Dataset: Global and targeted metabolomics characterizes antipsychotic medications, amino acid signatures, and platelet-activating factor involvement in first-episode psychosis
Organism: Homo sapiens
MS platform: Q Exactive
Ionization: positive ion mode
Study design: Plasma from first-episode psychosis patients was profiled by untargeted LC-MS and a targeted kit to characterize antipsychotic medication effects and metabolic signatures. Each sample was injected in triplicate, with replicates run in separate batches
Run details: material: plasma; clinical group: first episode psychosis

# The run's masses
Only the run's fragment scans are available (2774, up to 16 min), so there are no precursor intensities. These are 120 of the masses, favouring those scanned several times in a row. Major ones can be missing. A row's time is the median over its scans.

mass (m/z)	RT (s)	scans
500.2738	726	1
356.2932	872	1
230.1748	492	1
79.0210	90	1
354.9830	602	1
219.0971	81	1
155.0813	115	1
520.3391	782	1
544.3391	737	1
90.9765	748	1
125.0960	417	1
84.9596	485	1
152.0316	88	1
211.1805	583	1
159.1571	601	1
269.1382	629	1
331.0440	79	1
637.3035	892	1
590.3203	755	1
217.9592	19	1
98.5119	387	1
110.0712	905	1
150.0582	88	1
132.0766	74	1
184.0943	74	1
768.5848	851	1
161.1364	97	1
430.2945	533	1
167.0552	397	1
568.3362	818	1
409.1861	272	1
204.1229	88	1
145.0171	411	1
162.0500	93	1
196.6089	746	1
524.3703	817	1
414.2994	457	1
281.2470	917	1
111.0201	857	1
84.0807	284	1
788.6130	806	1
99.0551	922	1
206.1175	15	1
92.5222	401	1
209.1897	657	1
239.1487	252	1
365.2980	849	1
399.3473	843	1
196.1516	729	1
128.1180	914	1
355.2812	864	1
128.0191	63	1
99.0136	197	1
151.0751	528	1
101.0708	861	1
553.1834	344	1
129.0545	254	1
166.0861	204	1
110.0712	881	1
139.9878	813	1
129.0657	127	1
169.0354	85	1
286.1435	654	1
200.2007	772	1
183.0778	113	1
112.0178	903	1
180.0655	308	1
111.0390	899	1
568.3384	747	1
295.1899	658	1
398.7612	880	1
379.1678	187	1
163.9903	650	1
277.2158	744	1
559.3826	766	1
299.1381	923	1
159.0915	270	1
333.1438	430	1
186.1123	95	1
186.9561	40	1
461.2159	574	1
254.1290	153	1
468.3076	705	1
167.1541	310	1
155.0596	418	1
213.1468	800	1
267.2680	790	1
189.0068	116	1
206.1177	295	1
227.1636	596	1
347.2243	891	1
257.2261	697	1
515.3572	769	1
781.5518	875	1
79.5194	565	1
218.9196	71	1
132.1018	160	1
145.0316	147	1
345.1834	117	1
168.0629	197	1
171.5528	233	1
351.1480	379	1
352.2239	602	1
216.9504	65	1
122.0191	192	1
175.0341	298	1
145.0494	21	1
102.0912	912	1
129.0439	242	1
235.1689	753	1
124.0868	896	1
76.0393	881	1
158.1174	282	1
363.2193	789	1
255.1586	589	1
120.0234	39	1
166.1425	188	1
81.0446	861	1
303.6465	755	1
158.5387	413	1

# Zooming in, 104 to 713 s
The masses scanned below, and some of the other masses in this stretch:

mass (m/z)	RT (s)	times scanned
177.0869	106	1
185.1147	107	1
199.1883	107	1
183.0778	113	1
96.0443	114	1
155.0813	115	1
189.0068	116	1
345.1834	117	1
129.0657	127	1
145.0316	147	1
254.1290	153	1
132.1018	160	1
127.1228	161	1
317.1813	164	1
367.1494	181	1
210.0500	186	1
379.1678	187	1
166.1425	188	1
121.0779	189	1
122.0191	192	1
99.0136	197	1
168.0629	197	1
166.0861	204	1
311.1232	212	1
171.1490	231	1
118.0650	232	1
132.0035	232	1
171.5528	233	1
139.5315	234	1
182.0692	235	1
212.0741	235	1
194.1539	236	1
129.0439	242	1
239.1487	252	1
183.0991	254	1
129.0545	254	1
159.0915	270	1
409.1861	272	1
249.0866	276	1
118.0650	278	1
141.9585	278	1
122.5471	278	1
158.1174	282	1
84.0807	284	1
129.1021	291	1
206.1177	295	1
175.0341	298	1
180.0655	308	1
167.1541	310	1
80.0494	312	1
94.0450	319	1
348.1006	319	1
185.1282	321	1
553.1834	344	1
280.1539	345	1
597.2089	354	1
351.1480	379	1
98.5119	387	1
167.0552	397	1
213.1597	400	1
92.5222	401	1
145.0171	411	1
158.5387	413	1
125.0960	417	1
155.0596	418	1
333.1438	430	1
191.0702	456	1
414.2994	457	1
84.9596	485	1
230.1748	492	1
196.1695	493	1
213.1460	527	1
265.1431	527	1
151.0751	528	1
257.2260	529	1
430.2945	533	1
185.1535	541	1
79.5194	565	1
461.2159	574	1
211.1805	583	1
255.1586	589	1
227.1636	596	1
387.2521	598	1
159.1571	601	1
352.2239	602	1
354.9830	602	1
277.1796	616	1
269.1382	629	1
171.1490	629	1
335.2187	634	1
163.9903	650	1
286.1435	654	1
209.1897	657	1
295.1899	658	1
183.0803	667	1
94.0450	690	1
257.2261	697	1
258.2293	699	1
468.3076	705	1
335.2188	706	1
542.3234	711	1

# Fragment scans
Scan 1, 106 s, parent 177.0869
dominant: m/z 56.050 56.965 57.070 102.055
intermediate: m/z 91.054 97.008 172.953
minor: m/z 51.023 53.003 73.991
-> Ion formula probably C6H13N2O4+. Some main peaks are unassigned, so the spectrum may be mixed.

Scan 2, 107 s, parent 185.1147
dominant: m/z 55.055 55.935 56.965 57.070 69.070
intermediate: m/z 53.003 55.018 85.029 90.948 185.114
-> Ion formula probably C8H18NaO3+. This scan alone may not settle the call.
Peaks:
  55.018 = C3H3O+
  55.055 = C4H7+
  57.070 = C4H9+
  69.070 = C5H9+
  185.114 = precursor

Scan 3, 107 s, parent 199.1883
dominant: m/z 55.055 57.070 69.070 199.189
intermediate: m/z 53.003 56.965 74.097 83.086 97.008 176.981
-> Low-mass fragments fit 74.097 C4H12N+.

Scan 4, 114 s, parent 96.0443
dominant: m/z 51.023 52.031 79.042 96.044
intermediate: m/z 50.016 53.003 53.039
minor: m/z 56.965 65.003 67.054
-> The ion is C5H6NO+.
Peaks:
  50.016 = C4H2+•
  51.023 = C4H3+
  53.003 = C3HO+
  53.039 = C4H5+
  65.003 = C4HO+
  79.042 = C5H5N+•
  96.044 = precursor

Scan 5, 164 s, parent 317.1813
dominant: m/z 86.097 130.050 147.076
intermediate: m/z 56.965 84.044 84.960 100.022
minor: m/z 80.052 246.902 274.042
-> Likely formula C13H24N4O5 ([M+H]+, ion C13H25N4O5+).
Peaks:
  84.044 = C4H6NO+
  86.097 = C5H12N+
  130.050 = C5H8NO3+
  147.076 = C5H11N2O3+
Ranked candidates for C13H24N4O5 [M+H]+:
  Gly-Leu-Gln, CC(C)CC(NC(=O)CN)C(=O)NC(CCC(N)=O)C(=O)O: 0.06
  Gly-Ile-Gln, CCC(C)C(NC(=O)CN)C(=O)NC(CCC(N)=O)C(=O)O: 0.04
  other: 0.90

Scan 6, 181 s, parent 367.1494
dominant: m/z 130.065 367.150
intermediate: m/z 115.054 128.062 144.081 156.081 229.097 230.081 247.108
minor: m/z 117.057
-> Ion formula probably C17H23N2O7+.
Peaks:
  115.054 = C9H7+
  117.057 = C8H7N+•
  128.062 = C10H8+•
  130.065 = C9H8N+
  144.081 = C10H10N+
  156.081 = C11H10N+
  229.097 = C13H13N2O2+
  230.081 = C13H12NO3+
  247.108 = C13H15N2O3+
  367.150 = precursor
Ranked candidates for C17H22N2O7 [M+H]+:
  Tryptophan 2-C-mannoside, NC(Cc1c(C2OC(CO)C(O)C(O)C2O)[nH]c2ccccc12)C(=O)O: 0.18
  NC(Cc1c[nH]c2ccccc12)C(=O)C(O)C(=O)C(O)C(O)C(O)CO: 0.17
  O=C(O)C1Cc2c([nH]c3ccccc23)C(C(O)C(O)C(O)C(O)CO)N1: 0.05
  NC(Cc1c[nH]c2ccccc12)C(=O)C(=O)C(O)C(O)C(O)C(O)CO: 0.05
  other: 0.55

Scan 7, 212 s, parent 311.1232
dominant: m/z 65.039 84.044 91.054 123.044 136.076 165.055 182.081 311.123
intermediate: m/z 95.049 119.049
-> Formula C14H18N2O6, ion [M+H]+. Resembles Glutamyltyrosine (NC(CCC(=O)NC(Cc1ccc(O)cc1)C(=O)O)C(=O)O) but not peak for peak; possibly an isomer. Class: Organic acids and derivatives / Carboxylic acids and derivatives.
Peaks:
  84.044 = C4H6NO+
  91.054 = C7H7+
  95.049 = C6H7O+
  119.049 = C8H7O+
  123.044 = C7H7O2+
  136.076 = C8H10NO+
  165.055 = C9H9O3+
  182.081 = C9H12NO3+
  311.123 = precursor

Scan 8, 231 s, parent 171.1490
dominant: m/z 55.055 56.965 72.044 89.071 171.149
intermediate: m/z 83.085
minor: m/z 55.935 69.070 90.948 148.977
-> Likely formula C9H18N2O ([M+H]+, ion C9H19N2O+).
Peaks:
  55.055 = C4H7+
  69.070 = C5H9+
  72.044 = C3H6NO+
  83.085 = C6H11+
  89.071 = C3H9N2O+
  171.149 = precursor
Ranked candidates for C9H18N2O [M+H]+:
  3-Cyclohexyl-1,1-dimethylurea, CN(C)C(=O)NC1CCCCC1: 0.29
  N,N,4,4,6-pentamethyl-5,6-dihydro-1,3-oxazin-2-amine, CC1CC(C)(C)N=C(N(C)C)O1: 0.03
  other: 0.68

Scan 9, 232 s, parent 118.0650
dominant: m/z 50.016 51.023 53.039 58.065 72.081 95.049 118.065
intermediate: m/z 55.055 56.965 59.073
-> The ion is C8H8N+.

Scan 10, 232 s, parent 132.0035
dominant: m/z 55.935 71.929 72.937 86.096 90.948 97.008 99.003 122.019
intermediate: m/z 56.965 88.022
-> Unknown.

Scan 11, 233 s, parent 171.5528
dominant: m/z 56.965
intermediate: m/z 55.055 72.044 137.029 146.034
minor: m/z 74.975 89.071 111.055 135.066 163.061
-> Reads as inorganic or metal-containing ion. This scan alone may not settle the call.

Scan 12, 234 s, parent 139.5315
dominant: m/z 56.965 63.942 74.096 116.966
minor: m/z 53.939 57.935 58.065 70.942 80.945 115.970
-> Unknown.

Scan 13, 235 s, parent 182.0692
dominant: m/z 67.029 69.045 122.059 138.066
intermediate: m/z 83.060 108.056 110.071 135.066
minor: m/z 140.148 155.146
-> Low-mass fragments fit 138.066 C6H8N3O+, 108.056 C5H6N3+, 69.045 C3H5N2+, 67.029 C3H3N2+.

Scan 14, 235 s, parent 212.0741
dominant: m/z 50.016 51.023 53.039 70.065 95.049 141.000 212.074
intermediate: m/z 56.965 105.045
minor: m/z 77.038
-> Ion formula probably C10H14NO2S+.
Peaks:
  50.016 = C4H2+•
  51.023 = C4H3+
  53.039 = C4H5+
  70.065 = C4H8N+
  77.038 = C6H5+
  95.049 = C6H7O+
  141.000 = C6H5O2S+
  212.074 = precursor
Ranked candidates for C10H13NO2S [M+H]+:
  1-(benzenesulfonyl)pyrrolidine, O=S(=O)(c1ccccc1)N1CCCC1: 0.44
  other: 0.56

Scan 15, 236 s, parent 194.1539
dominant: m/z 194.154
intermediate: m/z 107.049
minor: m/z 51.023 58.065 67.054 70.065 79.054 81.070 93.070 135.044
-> Ion formula probably C12H20NO+.
Peaks:
  51.023 = C4H3+
  58.065 = C3H8N+
  67.054 = C5H7+
  70.065 = C4H8N+
  79.054 = C6H7+
  81.070 = C6H9+
  93.070 = C7H9+
  107.049 = C7H7O+
  194.154 = precursor

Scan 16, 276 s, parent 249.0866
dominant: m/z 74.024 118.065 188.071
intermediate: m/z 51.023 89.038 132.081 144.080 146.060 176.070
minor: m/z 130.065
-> Likely formula C12H12N2O4 ([M+H]+, ion C12H13N2O4+).
Peaks:
  51.023 = C4H3+
  74.024 = C2H4NO2+
  89.038 = C7H5+
  118.065 = C8H8N+
  130.065 = C9H8N+
  132.081 = C9H10N+
  144.080 = C10H10N+
  146.060 = C9H8NO+
  176.070 = C10H10NO2+
  188.071 = C11H10NO2+

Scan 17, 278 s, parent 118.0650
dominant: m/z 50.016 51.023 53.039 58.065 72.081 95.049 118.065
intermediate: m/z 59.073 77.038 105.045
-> The ion is C8H8N+.

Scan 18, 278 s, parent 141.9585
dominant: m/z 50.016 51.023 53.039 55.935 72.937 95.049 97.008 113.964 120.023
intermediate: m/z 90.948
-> Reads as iron adduct ion (FeC3H4NO2+).

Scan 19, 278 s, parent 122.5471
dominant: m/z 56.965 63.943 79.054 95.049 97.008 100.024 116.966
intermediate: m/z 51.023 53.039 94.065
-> Unknown.

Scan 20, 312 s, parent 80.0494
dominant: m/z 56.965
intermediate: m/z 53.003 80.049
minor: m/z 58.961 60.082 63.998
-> Ion formula probably C5H6N+. The call may need more than this one scan. Some main peaks are unassigned, so the spectrum may be mixed.

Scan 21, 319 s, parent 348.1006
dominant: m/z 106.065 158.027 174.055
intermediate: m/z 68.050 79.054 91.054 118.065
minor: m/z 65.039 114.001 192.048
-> Likely formula C16H17N3O4S ([M+H]+, ion C16H18N3O4S+). Likely class: Lactams.
Peaks:
  65.039 = C5H5+
  68.050 = C4H6N+
  79.054 = C6H7+
  91.054 = C7H7+
  106.065 = C7H8N+
  114.001 = C4H4NOS+
  118.065 = C8H8N+
  158.027 = C6H8NO2S+
  174.055 = C10H8NO2+
  192.048 = C10H10NOS+

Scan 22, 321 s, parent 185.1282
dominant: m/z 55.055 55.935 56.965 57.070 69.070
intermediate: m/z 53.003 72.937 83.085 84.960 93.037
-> Likely formula C9H16N2O2 ([M+H]+, ion C9H17N2O2+).
Peaks:
  53.003 = C3HO+
  55.055 = C4H7+
  57.070 = C4H9+
  69.070 = C5H9+
  83.085 = C6H11+
Ranked candidates for C9H16N2O2 [M+H]+:
  Apronal, C=CCC(C(=O)NC(N)=O)C(C)C: 0.26
  other: 0.74

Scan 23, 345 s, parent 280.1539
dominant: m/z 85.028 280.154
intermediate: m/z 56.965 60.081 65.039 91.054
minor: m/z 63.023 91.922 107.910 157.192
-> The ion is C15H22NO4+. Likely class: Fatty Acyls.
Peaks:
  60.081 = C3H10N+
  65.039 = C5H5+
  85.028 = C4H5O2+
  91.054 = C7H7+
  280.154 = precursor

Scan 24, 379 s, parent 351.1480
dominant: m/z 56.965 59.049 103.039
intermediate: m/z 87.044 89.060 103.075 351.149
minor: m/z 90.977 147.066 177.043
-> Low-mass fragments fit 103.075 C5H11O2+, 103.039 C4H7O3+, 89.060 C4H9O2+, 87.044 C4H7O2+, 59.049 C3H7O+.

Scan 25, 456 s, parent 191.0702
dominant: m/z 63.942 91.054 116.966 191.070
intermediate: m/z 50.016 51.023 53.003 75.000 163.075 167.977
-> Ion formula probably C11H11O3+.
Peaks:
  50.016 = C4H2+•
  51.023 = C4H3+
  53.003 = C3HO+
  91.054 = C7H7+
  163.075 = C10H11O2+
  191.070 = precursor
Ranked candidates for C11H12O4 [M+H-H2O]+:
  3,4-Dimethoxycinnamic acid, COc1ccc(C=CC(=O)O)cc1OC: 0.28
  other: 0.72

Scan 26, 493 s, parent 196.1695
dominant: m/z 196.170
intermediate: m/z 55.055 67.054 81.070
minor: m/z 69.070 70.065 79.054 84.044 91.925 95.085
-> Likely formula C12H21NO ([M+H]+, ion C12H22NO+).
Peaks:
  55.055 = C4H7+
  67.054 = C5H7+
  69.070 = C5H9+
  70.065 = C4H8N+
  79.054 = C6H7+
  81.070 = C6H9+
  84.044 = C4H6NO+
  95.085 = C7H11+
  196.170 = precursor
Ranked candidates for C12H21NO [M+H]+:
  5-[(E)-oct-1-enyl]pyrrolidin-2-one, CCCCCCC=CC1CCC(=O)N1: 0.16
  other: 0.84

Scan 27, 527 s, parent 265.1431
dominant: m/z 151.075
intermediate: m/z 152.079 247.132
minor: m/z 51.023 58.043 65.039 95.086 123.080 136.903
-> The ion is C15H21O4+. Likely class: Benzopyrans.
Peaks:
  51.023 = C4H3+
  95.086 = C7H11+
  123.080 = C8H11O+
  151.075 = C9H11O2+
  247.132 = C15H19O3+

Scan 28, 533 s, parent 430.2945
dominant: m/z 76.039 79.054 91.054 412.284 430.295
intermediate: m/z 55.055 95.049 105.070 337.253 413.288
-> The ion is C26H40NO4+. Likely class: Steroids and steroid derivatives.
Peaks:
  55.055 = C4H7+
  76.039 = C2H6NO2+
  79.054 = C6H7+
  91.054 = C7H7+
  95.049 = C6H7O+
  105.070 = C8H9+
  337.253 = C24H33O+
  412.284 = C26H38NO3+
  430.295 = precursor

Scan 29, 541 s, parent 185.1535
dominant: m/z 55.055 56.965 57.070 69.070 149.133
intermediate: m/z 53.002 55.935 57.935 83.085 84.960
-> Tentatively delta-Undecalactone, CCCCCCC1CCCC(=O)O1 or a related isomer (C11H20O2, [M+H]+). Likely class: Lactones.
Peaks:
  53.002 = C3HO+
  55.055 = C4H7+
  57.070 = C4H9+
  69.070 = C5H9+
  83.085 = C6H11+
  149.133 = C11H17+
Ranked candidates for C11H20O2 [M+H]+:
  delta-Undecalactone, CCCCCCC1CCCC(=O)O1: 0.21
  3,7-dimethyloct-6-en-1-yl formate, CC(C)=CCCC(C)CCOC=O: 0.03
  gamma-Undecalactone, CCCCCCCC1CCC(=O)O1: 0.03
  other: 0.73

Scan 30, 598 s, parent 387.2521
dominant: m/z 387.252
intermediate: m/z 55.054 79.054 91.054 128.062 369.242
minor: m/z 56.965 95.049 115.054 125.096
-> Ion formula probably C24H35O4+.
Peaks:
  55.054 = C4H7+
  79.054 = C6H7+
  91.054 = C7H7+
  95.049 = C6H7O+
  115.054 = C9H7+
  125.096 = C8H13O+
  128.062 = C10H8+•
  369.242 = C24H33O3+
  387.252 = precursor

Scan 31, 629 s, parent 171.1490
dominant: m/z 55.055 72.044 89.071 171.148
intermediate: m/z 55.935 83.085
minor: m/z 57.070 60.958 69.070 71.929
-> Likely formula C9H18N2O ([M+H]+, ion C9H19N2O+).
Peaks:
  55.055 = C4H7+
  57.070 = C4H9+
  69.070 = C5H9+
  72.044 = C3H6NO+
  83.085 = C6H11+
  89.071 = C3H9N2O+
  171.148 = precursor
Ranked candidates for C9H18N2O [M+H]+:
  3-Cyclohexyl-1,1-dimethylurea, CN(C)C(=O)NC1CCCCC1: 0.44
  other: 0.56

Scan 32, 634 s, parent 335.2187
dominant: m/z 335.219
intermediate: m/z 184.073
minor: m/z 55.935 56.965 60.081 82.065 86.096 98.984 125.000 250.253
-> Reads as metal adduct ion.

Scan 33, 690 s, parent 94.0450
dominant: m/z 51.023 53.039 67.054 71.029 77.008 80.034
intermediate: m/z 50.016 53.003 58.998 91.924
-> No annotation.

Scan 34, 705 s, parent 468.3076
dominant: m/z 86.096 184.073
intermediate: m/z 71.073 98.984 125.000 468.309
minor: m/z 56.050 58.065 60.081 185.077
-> [M]+ of C22H47NO7P. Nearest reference: LPC 14:0; the fit is partial.
Peaks:
  56.050 = C3H6N+
  58.065 = C3H8N+
  60.081 = C3H10N+
  86.096 = C5H12N+
  98.984 = H4O4P+
  125.000 = C2H6O4P+
  184.073 = C5H15NO4P+
  468.309 = precursor

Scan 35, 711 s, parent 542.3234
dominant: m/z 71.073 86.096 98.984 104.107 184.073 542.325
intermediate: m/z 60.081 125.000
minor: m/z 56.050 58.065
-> The ion is C28H49NO7P+. Likely class: Glycerophospholipids.
Peaks:
  56.050 = C3H6N+
  58.065 = C3H8N+
  60.081 = C3H10N+
  86.096 = C5H12N+
  98.984 = H4O4P+
  104.107 = C5H14NO+
  125.000 = C2H6O4P+
  184.073 = C5H15NO4P+
  542.325 = precursor

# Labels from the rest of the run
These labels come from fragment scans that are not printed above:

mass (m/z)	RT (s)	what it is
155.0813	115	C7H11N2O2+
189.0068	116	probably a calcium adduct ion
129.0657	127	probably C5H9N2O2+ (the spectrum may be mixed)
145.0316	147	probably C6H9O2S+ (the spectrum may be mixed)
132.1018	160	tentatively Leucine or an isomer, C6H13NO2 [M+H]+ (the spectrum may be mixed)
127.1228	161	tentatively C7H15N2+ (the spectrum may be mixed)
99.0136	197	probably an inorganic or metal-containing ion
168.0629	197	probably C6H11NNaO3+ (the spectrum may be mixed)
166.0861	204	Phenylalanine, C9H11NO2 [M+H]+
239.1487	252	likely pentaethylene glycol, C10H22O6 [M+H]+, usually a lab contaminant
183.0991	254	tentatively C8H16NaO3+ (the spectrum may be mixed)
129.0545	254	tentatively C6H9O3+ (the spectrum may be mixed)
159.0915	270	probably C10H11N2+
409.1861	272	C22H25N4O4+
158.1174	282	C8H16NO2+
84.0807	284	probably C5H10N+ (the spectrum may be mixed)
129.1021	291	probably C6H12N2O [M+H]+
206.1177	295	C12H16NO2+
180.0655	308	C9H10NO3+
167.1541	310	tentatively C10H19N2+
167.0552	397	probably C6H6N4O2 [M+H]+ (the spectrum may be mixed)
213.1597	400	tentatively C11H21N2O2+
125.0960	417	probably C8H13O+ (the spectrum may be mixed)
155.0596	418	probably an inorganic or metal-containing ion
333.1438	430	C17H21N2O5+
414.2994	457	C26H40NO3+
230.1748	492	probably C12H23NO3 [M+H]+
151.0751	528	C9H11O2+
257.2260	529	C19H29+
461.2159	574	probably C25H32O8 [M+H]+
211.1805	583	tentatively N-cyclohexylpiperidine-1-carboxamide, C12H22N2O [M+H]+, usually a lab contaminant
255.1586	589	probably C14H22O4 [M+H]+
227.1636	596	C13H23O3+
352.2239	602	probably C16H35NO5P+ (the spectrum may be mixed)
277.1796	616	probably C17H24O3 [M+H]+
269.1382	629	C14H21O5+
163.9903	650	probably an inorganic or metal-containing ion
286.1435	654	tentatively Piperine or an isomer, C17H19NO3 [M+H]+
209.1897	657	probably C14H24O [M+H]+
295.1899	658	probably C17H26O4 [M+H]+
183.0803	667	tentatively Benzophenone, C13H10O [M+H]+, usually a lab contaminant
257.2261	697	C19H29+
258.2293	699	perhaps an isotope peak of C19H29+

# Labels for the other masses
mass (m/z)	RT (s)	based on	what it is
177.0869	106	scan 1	tentatively C6H13N2O4+ (the spectrum may be mixed)
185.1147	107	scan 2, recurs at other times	tentatively C8H18NaO3+ (perhaps background, or a peak's tail)
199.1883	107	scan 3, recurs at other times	unlabelled (perhaps background, or a peak's tail)
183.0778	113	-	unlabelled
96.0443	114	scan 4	C5H6NO+
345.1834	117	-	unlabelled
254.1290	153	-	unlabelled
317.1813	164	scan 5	probably C13H24N4O5 [M+H]+
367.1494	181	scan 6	tentatively C17H23N2O7+
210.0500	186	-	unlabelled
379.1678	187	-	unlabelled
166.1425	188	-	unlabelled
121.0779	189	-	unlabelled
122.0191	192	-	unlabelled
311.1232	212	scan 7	tentatively Glutamyltyrosine or an isomer, C14H18N2O6 [M+H]+
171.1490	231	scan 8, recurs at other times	probably C9H18N2O [M+H]+ (perhaps background, or a peak's tail)
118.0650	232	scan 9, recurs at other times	probably C8H8N+ (perhaps background, or a peak's tail)
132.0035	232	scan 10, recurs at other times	unlabelled (perhaps background, or a peak's tail)
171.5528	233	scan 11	probably an inorganic or metal-containing ion
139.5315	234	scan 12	unlabelled
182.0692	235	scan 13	unlabelled
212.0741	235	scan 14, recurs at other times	tentatively C10H14NO2S+ (perhaps background, or a peak's tail)
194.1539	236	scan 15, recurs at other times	tentatively C12H20NO+ (perhaps background, or a peak's tail)
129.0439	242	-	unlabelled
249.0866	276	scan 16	probably C12H12N2O4 [M+H]+
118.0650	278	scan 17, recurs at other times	probably C8H8N+ (perhaps background, or a peak's tail)
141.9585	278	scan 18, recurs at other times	probably an iron adduct ion (perhaps background, or a peak's tail)
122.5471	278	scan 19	unlabelled
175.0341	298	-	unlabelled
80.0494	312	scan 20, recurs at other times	tentatively C5H6N+ (the spectrum may be mixed) (perhaps background, or a peak's tail)
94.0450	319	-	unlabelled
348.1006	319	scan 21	probably C16H17N3O4S [M+H]+
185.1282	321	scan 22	probably C9H16N2O2 [M+H]+
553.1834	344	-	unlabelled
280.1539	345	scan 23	C15H22NO4+
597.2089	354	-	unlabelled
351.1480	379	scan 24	unlabelled
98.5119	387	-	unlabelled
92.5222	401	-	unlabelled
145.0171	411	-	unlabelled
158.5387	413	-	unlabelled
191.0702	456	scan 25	tentatively C11H11O3+
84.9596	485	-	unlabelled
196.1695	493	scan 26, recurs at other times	probably C12H21NO [M+H]+ (perhaps background, or a peak's tail)
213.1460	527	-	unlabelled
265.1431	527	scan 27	C15H21O4+
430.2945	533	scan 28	C26H40NO4+
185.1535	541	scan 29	tentatively delta-Undecalactone or an isomer, C11H20O2 [M+H]+
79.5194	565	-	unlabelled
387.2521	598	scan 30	tentatively C24H35O4+
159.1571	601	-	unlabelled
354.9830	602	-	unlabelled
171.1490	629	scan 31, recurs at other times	probably C9H18N2O [M+H]+ (perhaps background, or a peak's tail)
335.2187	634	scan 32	probably a metal adduct ion
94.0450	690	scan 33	unlabelled
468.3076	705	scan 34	tentatively LPC 14:0 or an isomer, C22H47NO7P [M]+
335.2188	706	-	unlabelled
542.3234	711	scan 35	C28H49NO7P+